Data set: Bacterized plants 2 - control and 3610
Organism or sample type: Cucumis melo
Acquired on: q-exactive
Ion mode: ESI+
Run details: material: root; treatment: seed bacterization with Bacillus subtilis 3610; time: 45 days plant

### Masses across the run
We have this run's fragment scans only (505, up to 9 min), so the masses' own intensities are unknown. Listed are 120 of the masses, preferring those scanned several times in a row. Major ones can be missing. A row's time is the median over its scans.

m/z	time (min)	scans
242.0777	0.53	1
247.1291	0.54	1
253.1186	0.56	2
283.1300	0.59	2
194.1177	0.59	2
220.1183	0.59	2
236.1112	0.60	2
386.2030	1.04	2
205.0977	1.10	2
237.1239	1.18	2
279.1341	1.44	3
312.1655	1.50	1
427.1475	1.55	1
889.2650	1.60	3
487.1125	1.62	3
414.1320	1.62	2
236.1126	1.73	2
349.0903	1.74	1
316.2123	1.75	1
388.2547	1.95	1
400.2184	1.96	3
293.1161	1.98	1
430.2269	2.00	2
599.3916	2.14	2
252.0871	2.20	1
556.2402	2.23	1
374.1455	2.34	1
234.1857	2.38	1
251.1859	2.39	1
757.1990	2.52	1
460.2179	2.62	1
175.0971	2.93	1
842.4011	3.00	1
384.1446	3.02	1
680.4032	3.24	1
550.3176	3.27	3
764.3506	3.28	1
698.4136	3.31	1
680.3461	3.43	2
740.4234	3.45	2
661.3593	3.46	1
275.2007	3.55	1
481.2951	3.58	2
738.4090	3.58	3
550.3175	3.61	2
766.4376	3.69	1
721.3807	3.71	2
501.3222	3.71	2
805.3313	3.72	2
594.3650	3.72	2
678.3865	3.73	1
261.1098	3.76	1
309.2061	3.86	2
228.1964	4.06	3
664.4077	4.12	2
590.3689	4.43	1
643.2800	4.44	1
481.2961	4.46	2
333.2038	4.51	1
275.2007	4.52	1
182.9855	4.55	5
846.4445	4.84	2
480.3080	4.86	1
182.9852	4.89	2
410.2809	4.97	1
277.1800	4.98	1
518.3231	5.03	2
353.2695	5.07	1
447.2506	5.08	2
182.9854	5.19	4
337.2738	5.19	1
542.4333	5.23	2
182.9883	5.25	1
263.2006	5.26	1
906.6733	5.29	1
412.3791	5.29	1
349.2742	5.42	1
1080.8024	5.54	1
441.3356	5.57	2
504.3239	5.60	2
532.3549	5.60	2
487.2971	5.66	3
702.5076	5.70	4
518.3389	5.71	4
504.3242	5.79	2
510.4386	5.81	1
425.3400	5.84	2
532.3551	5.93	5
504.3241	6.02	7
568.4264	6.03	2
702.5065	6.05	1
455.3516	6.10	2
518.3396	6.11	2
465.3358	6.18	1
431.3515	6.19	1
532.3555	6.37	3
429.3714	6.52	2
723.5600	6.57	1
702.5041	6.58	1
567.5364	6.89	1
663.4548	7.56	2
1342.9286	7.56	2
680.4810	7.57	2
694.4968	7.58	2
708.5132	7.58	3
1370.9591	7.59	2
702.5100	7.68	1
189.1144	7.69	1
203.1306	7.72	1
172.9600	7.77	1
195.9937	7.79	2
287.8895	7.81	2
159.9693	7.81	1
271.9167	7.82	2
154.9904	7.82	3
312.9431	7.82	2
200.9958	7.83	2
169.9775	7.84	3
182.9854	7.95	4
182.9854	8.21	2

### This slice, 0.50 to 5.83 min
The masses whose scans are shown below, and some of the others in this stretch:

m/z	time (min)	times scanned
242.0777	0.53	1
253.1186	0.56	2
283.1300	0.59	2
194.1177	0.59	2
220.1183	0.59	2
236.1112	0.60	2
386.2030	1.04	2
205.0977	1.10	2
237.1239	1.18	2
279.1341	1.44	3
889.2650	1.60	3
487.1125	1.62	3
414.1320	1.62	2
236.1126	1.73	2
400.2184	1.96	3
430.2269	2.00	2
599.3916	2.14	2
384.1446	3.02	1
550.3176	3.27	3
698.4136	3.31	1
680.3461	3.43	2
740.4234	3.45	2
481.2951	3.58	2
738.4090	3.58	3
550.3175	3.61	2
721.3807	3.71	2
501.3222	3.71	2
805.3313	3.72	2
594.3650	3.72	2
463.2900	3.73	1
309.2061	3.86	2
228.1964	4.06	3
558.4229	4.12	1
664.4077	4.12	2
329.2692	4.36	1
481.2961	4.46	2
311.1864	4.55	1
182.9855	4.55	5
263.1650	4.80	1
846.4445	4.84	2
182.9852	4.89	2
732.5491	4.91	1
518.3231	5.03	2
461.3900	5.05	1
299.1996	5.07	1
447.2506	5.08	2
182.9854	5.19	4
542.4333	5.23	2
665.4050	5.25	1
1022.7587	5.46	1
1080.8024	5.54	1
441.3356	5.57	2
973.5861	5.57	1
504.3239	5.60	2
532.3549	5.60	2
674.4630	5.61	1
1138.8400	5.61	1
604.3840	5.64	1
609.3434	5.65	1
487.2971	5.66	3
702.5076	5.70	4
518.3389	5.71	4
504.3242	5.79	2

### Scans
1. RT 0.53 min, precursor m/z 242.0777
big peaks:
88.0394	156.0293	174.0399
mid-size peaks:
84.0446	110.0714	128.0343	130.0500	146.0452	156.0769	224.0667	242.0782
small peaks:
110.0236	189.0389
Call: Ion C9H12N3O5+, likely [M+H]+ of C9H11N3O5; structure open. Class: Carboxylic acids and derivatives.
Peak assignments:
84.0446 = C4H6NO+
88.0394 = C3H6NO2+
110.0714 = C5H8N3+
128.0343 = C5H6NO3+
130.0500 = C5H8NO3+
146.0452 = C5H8NO4+ (C4H4N2O lost)
156.0293 = C6H6NO4+ (C3H6N2O lost)
156.0769 = C6H10N3O2+ (C3H2O3 lost)
174.0399 = C6H8NO5+ (C3H4N2 lost)
224.0667 = C9H10N3O4+ (H2O lost)
242.0782 = precursor

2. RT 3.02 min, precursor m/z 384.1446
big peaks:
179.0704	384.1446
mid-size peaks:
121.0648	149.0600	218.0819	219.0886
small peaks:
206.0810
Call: [M+H]+ of C21H21NO6; best candidate, uncertain: Coulteropine, COc1c2c(cc3c1C(=O)Cc1ccc4c(c1CN(C)CC3)OCO4)OCO2.
Peak assignments:
121.0648 = C8H9O+
149.0600 = C9H9O2+
179.0704 = C10H11O3+
218.0819 = C12H12NO3+
384.1446 = precursor
Chance of each structure for C21H21NO6 [M+H]+:
Coulteropine, COc1c2c(cc3c1C(=O)Cc1ccc4c(c1CN(C)CC3)OCO4)OCO2: 64%
other: 36%

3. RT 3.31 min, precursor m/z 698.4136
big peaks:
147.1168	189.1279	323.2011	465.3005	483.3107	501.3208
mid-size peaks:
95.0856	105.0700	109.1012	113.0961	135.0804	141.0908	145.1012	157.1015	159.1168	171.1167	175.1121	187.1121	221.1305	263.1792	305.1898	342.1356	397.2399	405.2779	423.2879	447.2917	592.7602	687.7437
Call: Composition C36H60NO12+; not identified further.
Peak assignments:
95.0856 = C7H11+
105.0700 = C8H9+
109.1012 = C8H13+
113.0961 = C7H13O+
135.0804 = C9H11O+
141.0908 = C8H13O2+
145.1012 = C11H13+
147.1168 = C11H15+
157.1015 = C12H13+
159.1168 = C12H15+
171.1167 = C13H15+
175.1121 = C12H15O+
187.1121 = C13H15O+
189.1279 = C13H17O+
263.1792 = C20H23+
305.1898 = C22H25O+
323.2011 = C22H27O2+
342.1356 = C19H20NO5+
501.3208 = C30H45O6+

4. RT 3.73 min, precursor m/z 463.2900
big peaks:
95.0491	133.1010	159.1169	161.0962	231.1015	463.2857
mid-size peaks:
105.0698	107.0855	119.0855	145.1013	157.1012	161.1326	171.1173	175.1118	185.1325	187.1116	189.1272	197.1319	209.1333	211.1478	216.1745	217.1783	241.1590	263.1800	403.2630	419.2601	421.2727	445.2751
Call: Low-mass fragments fit 171.1173 C13H15+, 161.1326 C12H17+, 159.1169 C12H15+, 157.1012 C12H13+, 145.1013 C11H13+, 133.1010 C10H13+, 119.0855 C9H11+, 107.0855 C8H11+, 105.0698 C8H9+.

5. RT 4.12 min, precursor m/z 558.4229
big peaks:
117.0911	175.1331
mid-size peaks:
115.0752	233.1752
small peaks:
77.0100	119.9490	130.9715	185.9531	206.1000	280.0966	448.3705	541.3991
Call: [M+NH4]+ of C27H56O10; best candidate, uncertain: PPG (9), CC(O)COC(C)COC(C)COC(C)COC(C)COC(C)COC(C)COC(C)COC(C)CO. Class: Organooxygen compounds.
Peak assignments:
115.0752 = C6H11O2+
117.0911 = C6H13O2+
175.1331 = C9H19O3+
233.1752 = C12H25O4+
Chance of each structure for C27H56O10 [M+NH4]+:
PPG (9), CC(O)COC(C)COC(C)COC(C)COC(C)COC(C)COC(C)COC(C)COC(C)CO: 66%
other: 34%

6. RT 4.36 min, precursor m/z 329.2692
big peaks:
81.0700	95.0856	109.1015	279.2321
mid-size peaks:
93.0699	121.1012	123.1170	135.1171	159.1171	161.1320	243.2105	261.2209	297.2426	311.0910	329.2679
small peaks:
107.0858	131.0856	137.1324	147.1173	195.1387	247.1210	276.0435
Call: Ion C19H37O4+, likely [M+H]+ of C19H36O4; structure open.
Peak assignments:
81.0700 = C6H9+
93.0699 = C7H9+
95.0856 = C7H11+
107.0858 = C8H11+
109.1015 = C8H13+
121.1012 = C9H13+
123.1170 = C9H15+
131.0856 = C10H11+
135.1171 = C10H15+
137.1324 = C10H17+
147.1173 = C11H15+
159.1171 = C12H15+
161.1320 = C12H17+
243.2105 = C18H27+
261.2209 = C18H29O+
279.2321 = C18H31O2+
297.2426 = C18H33O3+ (CH4O lost)
329.2679 = precursor

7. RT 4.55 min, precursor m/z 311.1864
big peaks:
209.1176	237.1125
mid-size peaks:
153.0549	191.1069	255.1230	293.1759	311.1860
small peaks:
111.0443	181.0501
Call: Ion C17H27O5+, likely [M+H]+ of C17H26O5; structure open.
Peak assignments:
153.0549 = C8H9O3+
181.0501 = C9H9O4+
191.1069 = C12H15O2+
209.1176 = C12H17O3+
237.1125 = C13H17O4+ (C4H10O lost)
255.1230 = C13H19O5+ (C4H8 lost)
293.1759 = C17H25O4+ (H2O lost)
311.1860 = precursor

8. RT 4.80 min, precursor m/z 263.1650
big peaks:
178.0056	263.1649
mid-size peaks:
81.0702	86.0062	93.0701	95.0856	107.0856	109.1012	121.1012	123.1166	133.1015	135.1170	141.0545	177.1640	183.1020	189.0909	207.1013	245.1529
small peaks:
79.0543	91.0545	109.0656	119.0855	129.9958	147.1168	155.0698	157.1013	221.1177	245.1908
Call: Ion C16H23O3+, likely [M+H]+ of C16H22O3; structure open.
Peak assignments:
79.0543 = C6H7+
81.0702 = C6H9+
91.0545 = C7H7+
93.0701 = C7H9+
95.0856 = C7H11+
107.0856 = C8H11+
109.0656 = C7H9O+
109.1012 = C8H13+
119.0855 = C9H11+
121.1012 = C9H13+
123.1166 = C9H15+
133.1015 = C10H13+
135.1170 = C10H15+
141.0545 = C7H9O3+
147.1168 = C11H15+
155.0698 = C8H11O3+
157.1013 = C12H13+
177.1640 = C13H21+ (C3H2O3 lost)
183.1020 = C10H15O3+ (C6H8 lost)
189.0909 = C12H13O2+ (C4H10O lost)
207.1013 = C12H15O3+ (C4H8 lost)
221.1177 = C13H17O3+ (C3H6 lost)
245.1529 = C16H21O2+ (H2O lost)
263.1649 = precursor

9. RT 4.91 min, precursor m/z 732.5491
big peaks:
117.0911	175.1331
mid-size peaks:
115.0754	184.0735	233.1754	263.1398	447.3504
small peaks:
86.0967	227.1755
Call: [M+NH4]+ of C36H74O13, probably PPG (12), CC(O)COC(C)COC(C)COC(C)COC(C)COC(C)COC(C)COC(C)COC(C)COC(C)COC(C)COC(C)CO. Class: Organooxygen compounds.
Peak assignments:
115.0754 = C6H11O2+
117.0911 = C6H13O2+
175.1331 = C9H19O3+
233.1754 = C12H25O4+
Chance of each structure for C36H74O13 [M+NH4]+:
PPG (12), CC(O)COC(C)COC(C)COC(C)COC(C)COC(C)COC(C)COC(C)COC(C)COC(C)COC(C)COC(C)CO: 87%
other: 13%

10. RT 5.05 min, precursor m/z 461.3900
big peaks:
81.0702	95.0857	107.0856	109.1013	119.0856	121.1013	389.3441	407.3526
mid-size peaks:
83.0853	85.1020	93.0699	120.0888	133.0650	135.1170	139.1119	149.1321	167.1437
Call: Low-mass fragments fit 167.1437 C11H19O+, 149.1321 C11H17+, 139.1119 C9H15O+, 135.1170 C10H15+, 121.1013 C9H13+, 119.0856 C9H11+, 109.1013 C8H13+, 107.0856 C8H11+, 95.0857 C7H11+, 93.0699 C7H9+, 85.1020 C6H13+, 83.0853 C6H11+, 81.0702 C6H9+.

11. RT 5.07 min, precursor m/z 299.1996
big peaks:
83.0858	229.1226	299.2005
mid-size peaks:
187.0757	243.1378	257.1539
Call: Ion C20H27O2+, likely [M+H]+ of C20H26O2; structure open.
Peak assignments:
83.0858 = C6H11+
187.0757 = C12H11O2+
229.1226 = C15H17O2+ (C5H10 lost)
243.1378 = C16H19O2+ (C4H8 lost)
257.1539 = C17H21O2+ (C3H6 lost)
299.2005 = precursor
Chance of each structure for C20H26O2 [M+H]+:
CC(C)=CCCc1c(C)ccc2cc(C(C)C)c(O)c(O)c12: 21%
Cc1ccc2cc(C(C)C)c(O)c3c2c1CCCC(C)(C)O3: 18%
Cc1c2c(cc3cc(C(C)C)c(O)c(O)c13)C(C)(C)CCC2: 7%
CC(C)c1cc2c(c3c1OCO3)C1(C)CCCC(C)(C)C1=C2: 5%
CC(C)c1c(O)ccc2c1C(=O)C=C1C(C)(C)CCCC12C: 4%
other: 45%

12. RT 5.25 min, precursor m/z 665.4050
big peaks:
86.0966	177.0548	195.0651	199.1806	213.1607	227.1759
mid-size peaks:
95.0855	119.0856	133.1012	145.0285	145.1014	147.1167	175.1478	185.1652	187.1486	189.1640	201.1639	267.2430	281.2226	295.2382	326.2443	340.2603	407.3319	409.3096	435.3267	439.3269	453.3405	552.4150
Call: Low-mass fragments fit 147.1167 C11H15+, 145.1014 C11H13+, 133.1012 C10H13+, 119.0856 C9H11+, 95.0855 C7H11+, 86.0966 C5H12N+. Often a marker: 86.0966 (leucine or isoleucine immonium); isomers are possible.

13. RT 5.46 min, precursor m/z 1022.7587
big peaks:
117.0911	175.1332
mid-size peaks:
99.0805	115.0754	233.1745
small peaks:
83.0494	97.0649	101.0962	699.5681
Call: [M+NH4]+ of C51H104O18; best candidate, uncertain: CC(O)COC(C)COC(C)COC(C)COC(C)COC(C)COC(C)COC(C)COC(C)COC(C)COC(C)COC(C)COC(C)COC(C)COC(C)COC(C)COC(C)CO.
Peak assignments:
83.0494 = C5H7O+
99.0805 = C6H11O+
115.0754 = C6H11O2+
117.0911 = C6H13O2+
175.1332 = C9H19O3+
233.1745 = C12H25O4+
Chance of each structure for C51H104O18 [M+NH4]+:
CC(O)COC(C)COC(C)COC(C)COC(C)COC(C)COC(C)COC(C)COC(C)COC(C)COC(C)COC(C)COC(C)COC(C)COC(C)COC(C)COC(C)CO: 60%
other: 40%

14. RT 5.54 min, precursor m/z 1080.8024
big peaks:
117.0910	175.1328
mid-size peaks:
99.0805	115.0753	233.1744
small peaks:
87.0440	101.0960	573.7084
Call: [M+NH4]+ of C54H110O19; best candidate, uncertain: CC(O)COC(C)COC(C)COC(C)COC(C)COC(C)COC(C)COC(C)COC(C)COC(C)COC(C)COC(C)COC(C)COC(C)COC(C)COC(C)COC(C)COC(C)CO. Class: Organooxygen compounds.
Peak assignments:
99.0805 = C6H11O+
115.0753 = C6H11O2+
117.0910 = C6H13O2+
175.1328 = C9H19O3+
233.1744 = C12H25O4+
Chance of each structure for C54H110O19 [M+NH4]+:
CC(O)COC(C)COC(C)COC(C)COC(C)COC(C)COC(C)COC(C)COC(C)COC(C)COC(C)COC(C)COC(C)COC(C)COC(C)COC(C)COC(C)COC(C)CO: 63%
other: 37%

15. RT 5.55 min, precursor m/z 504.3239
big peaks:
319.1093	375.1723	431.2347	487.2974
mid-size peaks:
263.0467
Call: [M+NH4]+ of C29H43O4P; best candidate, uncertain: CC(C)(C)c1cc2c(c(C(C)(C)C)c1)OP(=O)(O)Oc1c(cc(C(C)(C)C)cc1C(C)(C)C)C2.
Peak assignments:
263.0467 = C13H12O4P+
319.1093 = C17H20O4P+
375.1723 = C21H28O4P+
431.2347 = C25H36O4P+ (C4H11N lost)
487.2974 = C29H44O4P+ (NH3 lost)
Chance of each structure for C29H43O4P [M+NH4]+:
CC(C)(C)c1cc2c(c(C(C)(C)C)c1)OP(=O)(O)Oc1c(cc(C(C)(C)C)cc1C(C)(C)C)C2: 63%
other: 37%

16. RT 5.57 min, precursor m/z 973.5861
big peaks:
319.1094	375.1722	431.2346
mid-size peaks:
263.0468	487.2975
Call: Elutes with scan 15, and the two masses fit one molecule, C29H43O4P, as [M+NH4]+ there and [2M+H]+ here. So this ion is probably C58H87O8P2+.
Peak assignments:
263.0468 = C13H12O4P+
319.1094 = C17H20O4P+
375.1722 = C21H28O4P+

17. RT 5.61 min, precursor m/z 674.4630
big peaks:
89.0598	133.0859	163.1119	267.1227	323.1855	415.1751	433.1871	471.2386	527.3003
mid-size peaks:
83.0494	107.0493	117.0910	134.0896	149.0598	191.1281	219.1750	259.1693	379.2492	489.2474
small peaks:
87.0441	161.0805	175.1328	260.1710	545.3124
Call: [M+NH4]+ of C39H60O8; best candidate, uncertain: CC(C)(C)c1cc(CCC(=O)OCC(CO)(CO)COC(=O)CCc2cc(C(C)(C)C)c(O)c(C(C)(C)C)c2)cc(C(C)(C)C)c1O.
Peak assignments:
83.0494 = C5H7O+
107.0493 = C7H7O+
117.0910 = C6H13O2+
149.0598 = C9H9O2+
161.0805 = C7H13O4+
163.1119 = C11H15O+
191.1281 = C9H19O4+
219.1750 = C15H23O+
259.1693 = C17H23O2+
267.1227 = C14H19O5+
323.1855 = C18H27O5+
379.2492 = C22H35O5+
433.1871 = C23H29O8+
489.2474 = C27H37O8+
Chance of each structure for C39H60O8 [M+NH4]+:
CC(C)(C)c1cc(CCC(=O)OCC(CO)(CO)COC(=O)CCc2cc(C(C)(C)C)c(O)c(C(C)(C)C)c2)cc(C(C)(C)C)c1O: 56%
other: 44%

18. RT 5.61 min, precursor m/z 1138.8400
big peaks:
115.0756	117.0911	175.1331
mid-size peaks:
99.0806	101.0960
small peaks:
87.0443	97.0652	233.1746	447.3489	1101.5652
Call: [M+NH4]+ of C57H116O20; best candidate, uncertain: CC(O)COC(C)COC(C)COC(C)COC(C)COC(C)COC(C)COC(C)COC(C)COC(C)COC(C)COC(C)COC(C)COC(C)COC(C)COC(C)COC(C)COC(C)COC(C)CO.
Peak assignments:
99.0806 = C6H11O+
101.0960 = C6H13O+
115.0756 = C6H11O2+
117.0911 = C6H13O2+
175.1331 = C9H19O3+
233.1746 = C12H25O4+
Chance of each structure for C57H116O20 [M+NH4]+:
CC(O)COC(C)COC(C)COC(C)COC(C)COC(C)COC(C)COC(C)COC(C)COC(C)COC(C)COC(C)COC(C)COC(C)COC(C)COC(C)COC(C)COC(C)COC(C)CO: 61%
other: 39%

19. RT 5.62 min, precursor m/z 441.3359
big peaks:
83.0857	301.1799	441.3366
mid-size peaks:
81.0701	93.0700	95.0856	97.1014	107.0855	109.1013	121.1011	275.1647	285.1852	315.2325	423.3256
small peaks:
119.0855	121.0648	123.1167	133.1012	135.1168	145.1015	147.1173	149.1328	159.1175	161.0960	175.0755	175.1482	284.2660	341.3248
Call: Composition C29H45O3+; not identified further. This scan alone may not settle the call.
Peak assignments:
81.0701 = C6H9+
83.0857 = C6H11+
93.0700 = C7H9+
95.0856 = C7H11+
97.1014 = C7H13+
107.0855 = C8H11+
109.1013 = C8H13+
119.0855 = C9H11+
121.0648 = C8H9O+
121.1011 = C9H13+
123.1167 = C9H15+
133.1012 = C10H13+
135.1168 = C10H15+
145.1015 = C11H13+
147.1173 = C11H15+
149.1328 = C11H17+
159.1175 = C12H15+
161.0960 = C11H13O+
175.0755 = C11H11O2+
175.1482 = C13H19+
275.1647 = C17H23O3+
285.1852 = C19H25O2+
301.1799 = C19H25O3+
315.2325 = C21H31O2+
423.3256 = C29H43O2+ (H2O lost)
441.3366 = precursor

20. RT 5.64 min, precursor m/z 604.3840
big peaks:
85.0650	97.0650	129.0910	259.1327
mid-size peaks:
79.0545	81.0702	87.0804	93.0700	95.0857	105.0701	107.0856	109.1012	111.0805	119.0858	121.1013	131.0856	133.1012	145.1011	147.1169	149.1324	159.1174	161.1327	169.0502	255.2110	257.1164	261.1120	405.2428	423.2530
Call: [M+NH4]+ of C34H50O8; best candidate, uncertain: Tetronomycin, C=C1OC(=O)C(C(=O)C(C)C2C(C)CCCC2C=C(CO)C2OC(C=CCC3CCC(C(C)OC)O3)CCC2C)=C1O.
Peak assignments:
79.0545 = C6H7+
81.0702 = C6H9+
85.0650 = C5H9O+
87.0804 = C5H11O+
93.0700 = C7H9+
95.0857 = C7H11+
97.0650 = C6H9O+
105.0701 = C8H9+
107.0856 = C8H11+
109.1012 = C8H13+
111.0805 = C7H11O+
119.0858 = C9H11+
121.1013 = C9H13+
129.0910 = C7H13O2+
131.0856 = C10H11+
133.1012 = C10H13+
145.1011 = C11H13+
147.1169 = C11H15+
149.1324 = C11H17+
159.1174 = C12H15+
161.1327 = C12H17+
169.0502 = C8H9O4+
255.2110 = C19H27+
257.1164 = C16H17O3+
259.1327 = C16H19O3+
261.1120 = C15H17O4+
Chance of each structure for C34H50O8 [M+NH4]+:
Tetronomycin, C=C1OC(=O)C(C(=O)C(C)C2C(C)CCCC2C=C(CO)C2OC(C=CCC3CCC(C(C)OC)O3)CCC2C)=C1O: 65%
other: 35%

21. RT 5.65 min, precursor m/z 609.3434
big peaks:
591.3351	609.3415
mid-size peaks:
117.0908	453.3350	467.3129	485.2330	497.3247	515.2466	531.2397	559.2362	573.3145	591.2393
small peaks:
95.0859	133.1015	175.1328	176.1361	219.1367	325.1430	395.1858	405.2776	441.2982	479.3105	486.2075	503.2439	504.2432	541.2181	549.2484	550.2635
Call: Ion formula probably C34H50NaO8+. This ion alone may not settle the call.

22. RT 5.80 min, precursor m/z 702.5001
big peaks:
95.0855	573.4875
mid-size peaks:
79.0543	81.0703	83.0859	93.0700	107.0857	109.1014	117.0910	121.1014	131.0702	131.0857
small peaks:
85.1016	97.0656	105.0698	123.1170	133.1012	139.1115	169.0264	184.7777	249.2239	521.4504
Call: Low-mass fragments fit 131.0857 C10H11+, 121.1014 C9H13+, 109.1014 C8H13+, 107.0857 C8H11+, 95.0855 C7H11+, 93.0700 C7H9+, 83.0859 C6H11+, 81.0703 C6H9+, 79.0543 C6H7+.

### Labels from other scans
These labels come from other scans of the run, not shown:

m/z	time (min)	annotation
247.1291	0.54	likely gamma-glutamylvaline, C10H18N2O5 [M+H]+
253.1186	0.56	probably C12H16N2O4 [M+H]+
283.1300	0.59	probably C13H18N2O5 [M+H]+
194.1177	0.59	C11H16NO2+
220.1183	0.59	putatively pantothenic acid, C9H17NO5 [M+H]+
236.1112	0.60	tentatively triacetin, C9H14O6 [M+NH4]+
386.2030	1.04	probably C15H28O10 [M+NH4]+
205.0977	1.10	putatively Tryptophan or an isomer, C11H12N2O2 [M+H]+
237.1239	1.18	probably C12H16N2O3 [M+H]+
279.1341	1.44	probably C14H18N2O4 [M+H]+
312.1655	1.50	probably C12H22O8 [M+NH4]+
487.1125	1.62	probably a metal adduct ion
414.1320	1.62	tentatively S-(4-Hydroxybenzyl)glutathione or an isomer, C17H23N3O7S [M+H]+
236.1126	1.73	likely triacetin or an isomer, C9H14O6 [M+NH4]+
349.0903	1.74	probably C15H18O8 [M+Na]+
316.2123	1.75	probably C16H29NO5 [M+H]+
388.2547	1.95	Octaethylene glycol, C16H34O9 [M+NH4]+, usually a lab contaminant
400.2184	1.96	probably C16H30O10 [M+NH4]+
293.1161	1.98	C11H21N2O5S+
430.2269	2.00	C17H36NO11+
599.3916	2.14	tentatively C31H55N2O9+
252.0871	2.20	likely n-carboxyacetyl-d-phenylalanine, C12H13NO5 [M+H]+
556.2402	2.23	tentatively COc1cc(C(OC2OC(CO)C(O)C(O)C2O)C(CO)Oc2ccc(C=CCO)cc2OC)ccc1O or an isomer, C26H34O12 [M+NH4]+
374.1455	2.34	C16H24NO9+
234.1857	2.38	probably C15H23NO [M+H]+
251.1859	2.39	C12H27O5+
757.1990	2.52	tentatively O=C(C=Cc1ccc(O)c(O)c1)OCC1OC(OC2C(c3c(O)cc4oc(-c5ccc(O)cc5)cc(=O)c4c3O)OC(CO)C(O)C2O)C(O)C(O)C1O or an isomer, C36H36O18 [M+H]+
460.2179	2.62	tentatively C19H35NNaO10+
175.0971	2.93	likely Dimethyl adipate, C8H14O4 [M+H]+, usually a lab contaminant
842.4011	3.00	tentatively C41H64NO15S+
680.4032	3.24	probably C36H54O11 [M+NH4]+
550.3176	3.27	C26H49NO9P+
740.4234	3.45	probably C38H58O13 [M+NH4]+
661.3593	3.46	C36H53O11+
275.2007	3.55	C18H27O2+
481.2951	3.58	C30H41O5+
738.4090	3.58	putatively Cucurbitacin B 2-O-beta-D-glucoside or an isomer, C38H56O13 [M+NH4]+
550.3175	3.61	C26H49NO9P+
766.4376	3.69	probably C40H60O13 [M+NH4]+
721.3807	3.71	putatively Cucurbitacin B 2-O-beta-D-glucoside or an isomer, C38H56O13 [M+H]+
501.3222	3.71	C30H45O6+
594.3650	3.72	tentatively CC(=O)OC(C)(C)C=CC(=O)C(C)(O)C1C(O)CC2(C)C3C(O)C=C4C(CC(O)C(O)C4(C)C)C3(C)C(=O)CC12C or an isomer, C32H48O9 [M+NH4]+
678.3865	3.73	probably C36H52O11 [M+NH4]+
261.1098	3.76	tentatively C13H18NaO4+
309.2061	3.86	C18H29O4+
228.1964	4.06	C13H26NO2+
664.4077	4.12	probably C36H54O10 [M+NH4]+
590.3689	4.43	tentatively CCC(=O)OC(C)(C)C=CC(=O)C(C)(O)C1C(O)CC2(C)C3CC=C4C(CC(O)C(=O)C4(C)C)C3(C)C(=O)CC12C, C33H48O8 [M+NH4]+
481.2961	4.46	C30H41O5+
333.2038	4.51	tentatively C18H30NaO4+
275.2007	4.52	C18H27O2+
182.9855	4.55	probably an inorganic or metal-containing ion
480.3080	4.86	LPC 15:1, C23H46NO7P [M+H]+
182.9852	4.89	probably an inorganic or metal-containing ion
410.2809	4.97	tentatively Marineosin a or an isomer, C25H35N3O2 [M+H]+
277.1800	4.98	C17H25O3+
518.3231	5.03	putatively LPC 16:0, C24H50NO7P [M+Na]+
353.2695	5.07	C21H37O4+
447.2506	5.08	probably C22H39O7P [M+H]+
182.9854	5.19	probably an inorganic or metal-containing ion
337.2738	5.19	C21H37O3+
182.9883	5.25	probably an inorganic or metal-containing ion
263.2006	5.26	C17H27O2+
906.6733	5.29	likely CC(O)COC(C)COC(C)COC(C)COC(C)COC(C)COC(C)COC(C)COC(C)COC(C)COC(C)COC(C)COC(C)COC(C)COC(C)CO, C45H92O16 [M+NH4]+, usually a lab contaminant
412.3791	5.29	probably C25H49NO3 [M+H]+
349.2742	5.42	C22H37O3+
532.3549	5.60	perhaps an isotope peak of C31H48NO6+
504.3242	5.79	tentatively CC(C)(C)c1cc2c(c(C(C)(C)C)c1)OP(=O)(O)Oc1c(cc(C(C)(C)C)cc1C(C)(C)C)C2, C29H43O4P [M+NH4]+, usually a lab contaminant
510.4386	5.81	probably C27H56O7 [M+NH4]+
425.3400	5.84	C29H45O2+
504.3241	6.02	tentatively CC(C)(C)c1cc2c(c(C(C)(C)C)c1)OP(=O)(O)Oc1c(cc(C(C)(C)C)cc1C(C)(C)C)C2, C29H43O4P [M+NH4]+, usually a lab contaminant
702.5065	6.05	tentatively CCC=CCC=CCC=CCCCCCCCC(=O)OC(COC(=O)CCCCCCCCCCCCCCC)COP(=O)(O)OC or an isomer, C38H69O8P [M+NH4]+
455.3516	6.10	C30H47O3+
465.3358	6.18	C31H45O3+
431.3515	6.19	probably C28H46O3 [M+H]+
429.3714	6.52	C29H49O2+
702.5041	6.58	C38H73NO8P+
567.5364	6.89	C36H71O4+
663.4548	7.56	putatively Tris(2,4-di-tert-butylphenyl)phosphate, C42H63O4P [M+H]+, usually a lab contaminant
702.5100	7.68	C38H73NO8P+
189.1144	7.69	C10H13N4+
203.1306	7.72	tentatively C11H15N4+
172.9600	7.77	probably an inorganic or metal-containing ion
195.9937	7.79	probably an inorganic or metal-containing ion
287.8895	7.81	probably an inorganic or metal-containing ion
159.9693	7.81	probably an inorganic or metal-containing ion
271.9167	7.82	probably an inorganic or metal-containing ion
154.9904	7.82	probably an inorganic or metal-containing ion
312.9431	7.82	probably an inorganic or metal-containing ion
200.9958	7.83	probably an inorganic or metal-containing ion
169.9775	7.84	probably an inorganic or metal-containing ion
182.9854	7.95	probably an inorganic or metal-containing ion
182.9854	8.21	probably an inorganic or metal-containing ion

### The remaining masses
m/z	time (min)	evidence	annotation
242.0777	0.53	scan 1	probably C9H11N3O5 [M+H]+
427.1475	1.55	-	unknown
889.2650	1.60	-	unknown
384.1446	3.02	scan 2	tentatively Coulteropine, C21H21NO6 [M+H]+
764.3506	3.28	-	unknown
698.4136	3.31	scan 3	C36H60NO12+
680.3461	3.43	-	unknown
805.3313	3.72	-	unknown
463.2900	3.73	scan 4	unknown
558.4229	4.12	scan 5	tentatively PPG (9), C27H56O10 [M+NH4]+, usually a lab contaminant
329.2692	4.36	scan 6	probably C19H36O4 [M+H]+
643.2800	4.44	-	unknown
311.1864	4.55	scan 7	probably C17H26O5 [M+H]+
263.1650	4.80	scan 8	probably C16H22O3 [M+H]+
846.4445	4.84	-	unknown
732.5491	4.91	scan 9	likely PPG (12), C36H74O13 [M+NH4]+, usually a lab contaminant
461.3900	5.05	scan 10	unknown
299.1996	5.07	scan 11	probably C20H26O2 [M+H]+
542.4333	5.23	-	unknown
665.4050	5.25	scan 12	unknown
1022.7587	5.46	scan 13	tentatively CC(O)COC(C)COC(C)COC(C)COC(C)COC(C)COC(C)COC(C)COC(C)COC(C)COC(C)COC(C)COC(C)COC(C)COC(C)COC(C)COC(C)CO, C51H104O18 [M+NH4]+, usually a lab contaminant
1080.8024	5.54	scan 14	tentatively CC(O)COC(C)COC(C)COC(C)COC(C)COC(C)COC(C)COC(C)COC(C)COC(C)COC(C)COC(C)COC(C)COC(C)COC(C)COC(C)COC(C)COC(C)CO, C54H110O19 [M+NH4]+, usually a lab contaminant
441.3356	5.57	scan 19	probably C29H45O3+
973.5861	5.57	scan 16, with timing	probably [2M+H]+ of the molecule that gives 504.3239 (C29H43O4P), usually a lab contaminant
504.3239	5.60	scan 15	tentatively CC(C)(C)c1cc2c(c(C(C)(C)C)c1)OP(=O)(O)Oc1c(cc(C(C)(C)C)cc1C(C)(C)C)C2, C29H43O4P [M+NH4]+, usually a lab contaminant
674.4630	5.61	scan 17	tentatively CC(C)(C)c1cc(CCC(=O)OCC(CO)(CO)COC(=O)CCc2cc(C(C)(C)C)c(O)c(C(C)(C)C)c2)cc(C(C)(C)C)c1O, C39H60O8 [M+NH4]+, usually a lab contaminant
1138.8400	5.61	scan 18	tentatively CC(O)COC(C)COC(C)COC(C)COC(C)COC(C)COC(C)COC(C)COC(C)COC(C)COC(C)COC(C)COC(C)COC(C)COC(C)COC(C)COC(C)COC(C)COC(C)CO, C57H116O20 [M+NH4]+, usually a lab contaminant
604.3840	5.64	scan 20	tentatively Tetronomycin, C34H50O8 [M+NH4]+
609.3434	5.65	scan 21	tentatively C34H50NaO8+
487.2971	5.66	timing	probably [M+H]+ of the molecule that gives 504.3239 (C29H43O4P), usually a lab contaminant
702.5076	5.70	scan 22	unknown
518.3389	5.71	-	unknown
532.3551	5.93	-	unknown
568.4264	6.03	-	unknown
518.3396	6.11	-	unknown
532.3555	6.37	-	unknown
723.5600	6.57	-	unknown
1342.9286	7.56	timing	probably [2M+NH4]+ of the molecule that gives 663.4548 (putatively Tris(2,4-di-tert-butylphenyl)phosphate), usually a lab contaminant
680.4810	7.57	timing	probably [M+NH4]+ of the molecule that gives 663.4548 (putatively Tris(2,4-di-tert-butylphenyl)phosphate), usually a lab contaminant
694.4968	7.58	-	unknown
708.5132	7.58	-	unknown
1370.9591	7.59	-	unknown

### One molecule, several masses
- At 5.60 min, 3 masses probably come from one molecule, tentatively CC(C)(C)c1cc2c(c(C(C)(C)C)c1)OP(=O)(O)Oc1c(cc(C(C)(C)C)cc1C(C)(C)C)C2 (C29H43O4P), usually a lab contaminant: 504.3239 [M+NH4]+, 487.2971 [M+H]+ and 973.5861 [2M+H]+.
- At 7.56 min, 3 masses probably come from one molecule, putatively Tris(2,4-di-tert-butylphenyl)phosphate (C42H63O4P), usually a lab contaminant: 663.4548 [M+H]+, 680.4810 [M+NH4]+ and 1342.9286 [2M+NH4]+.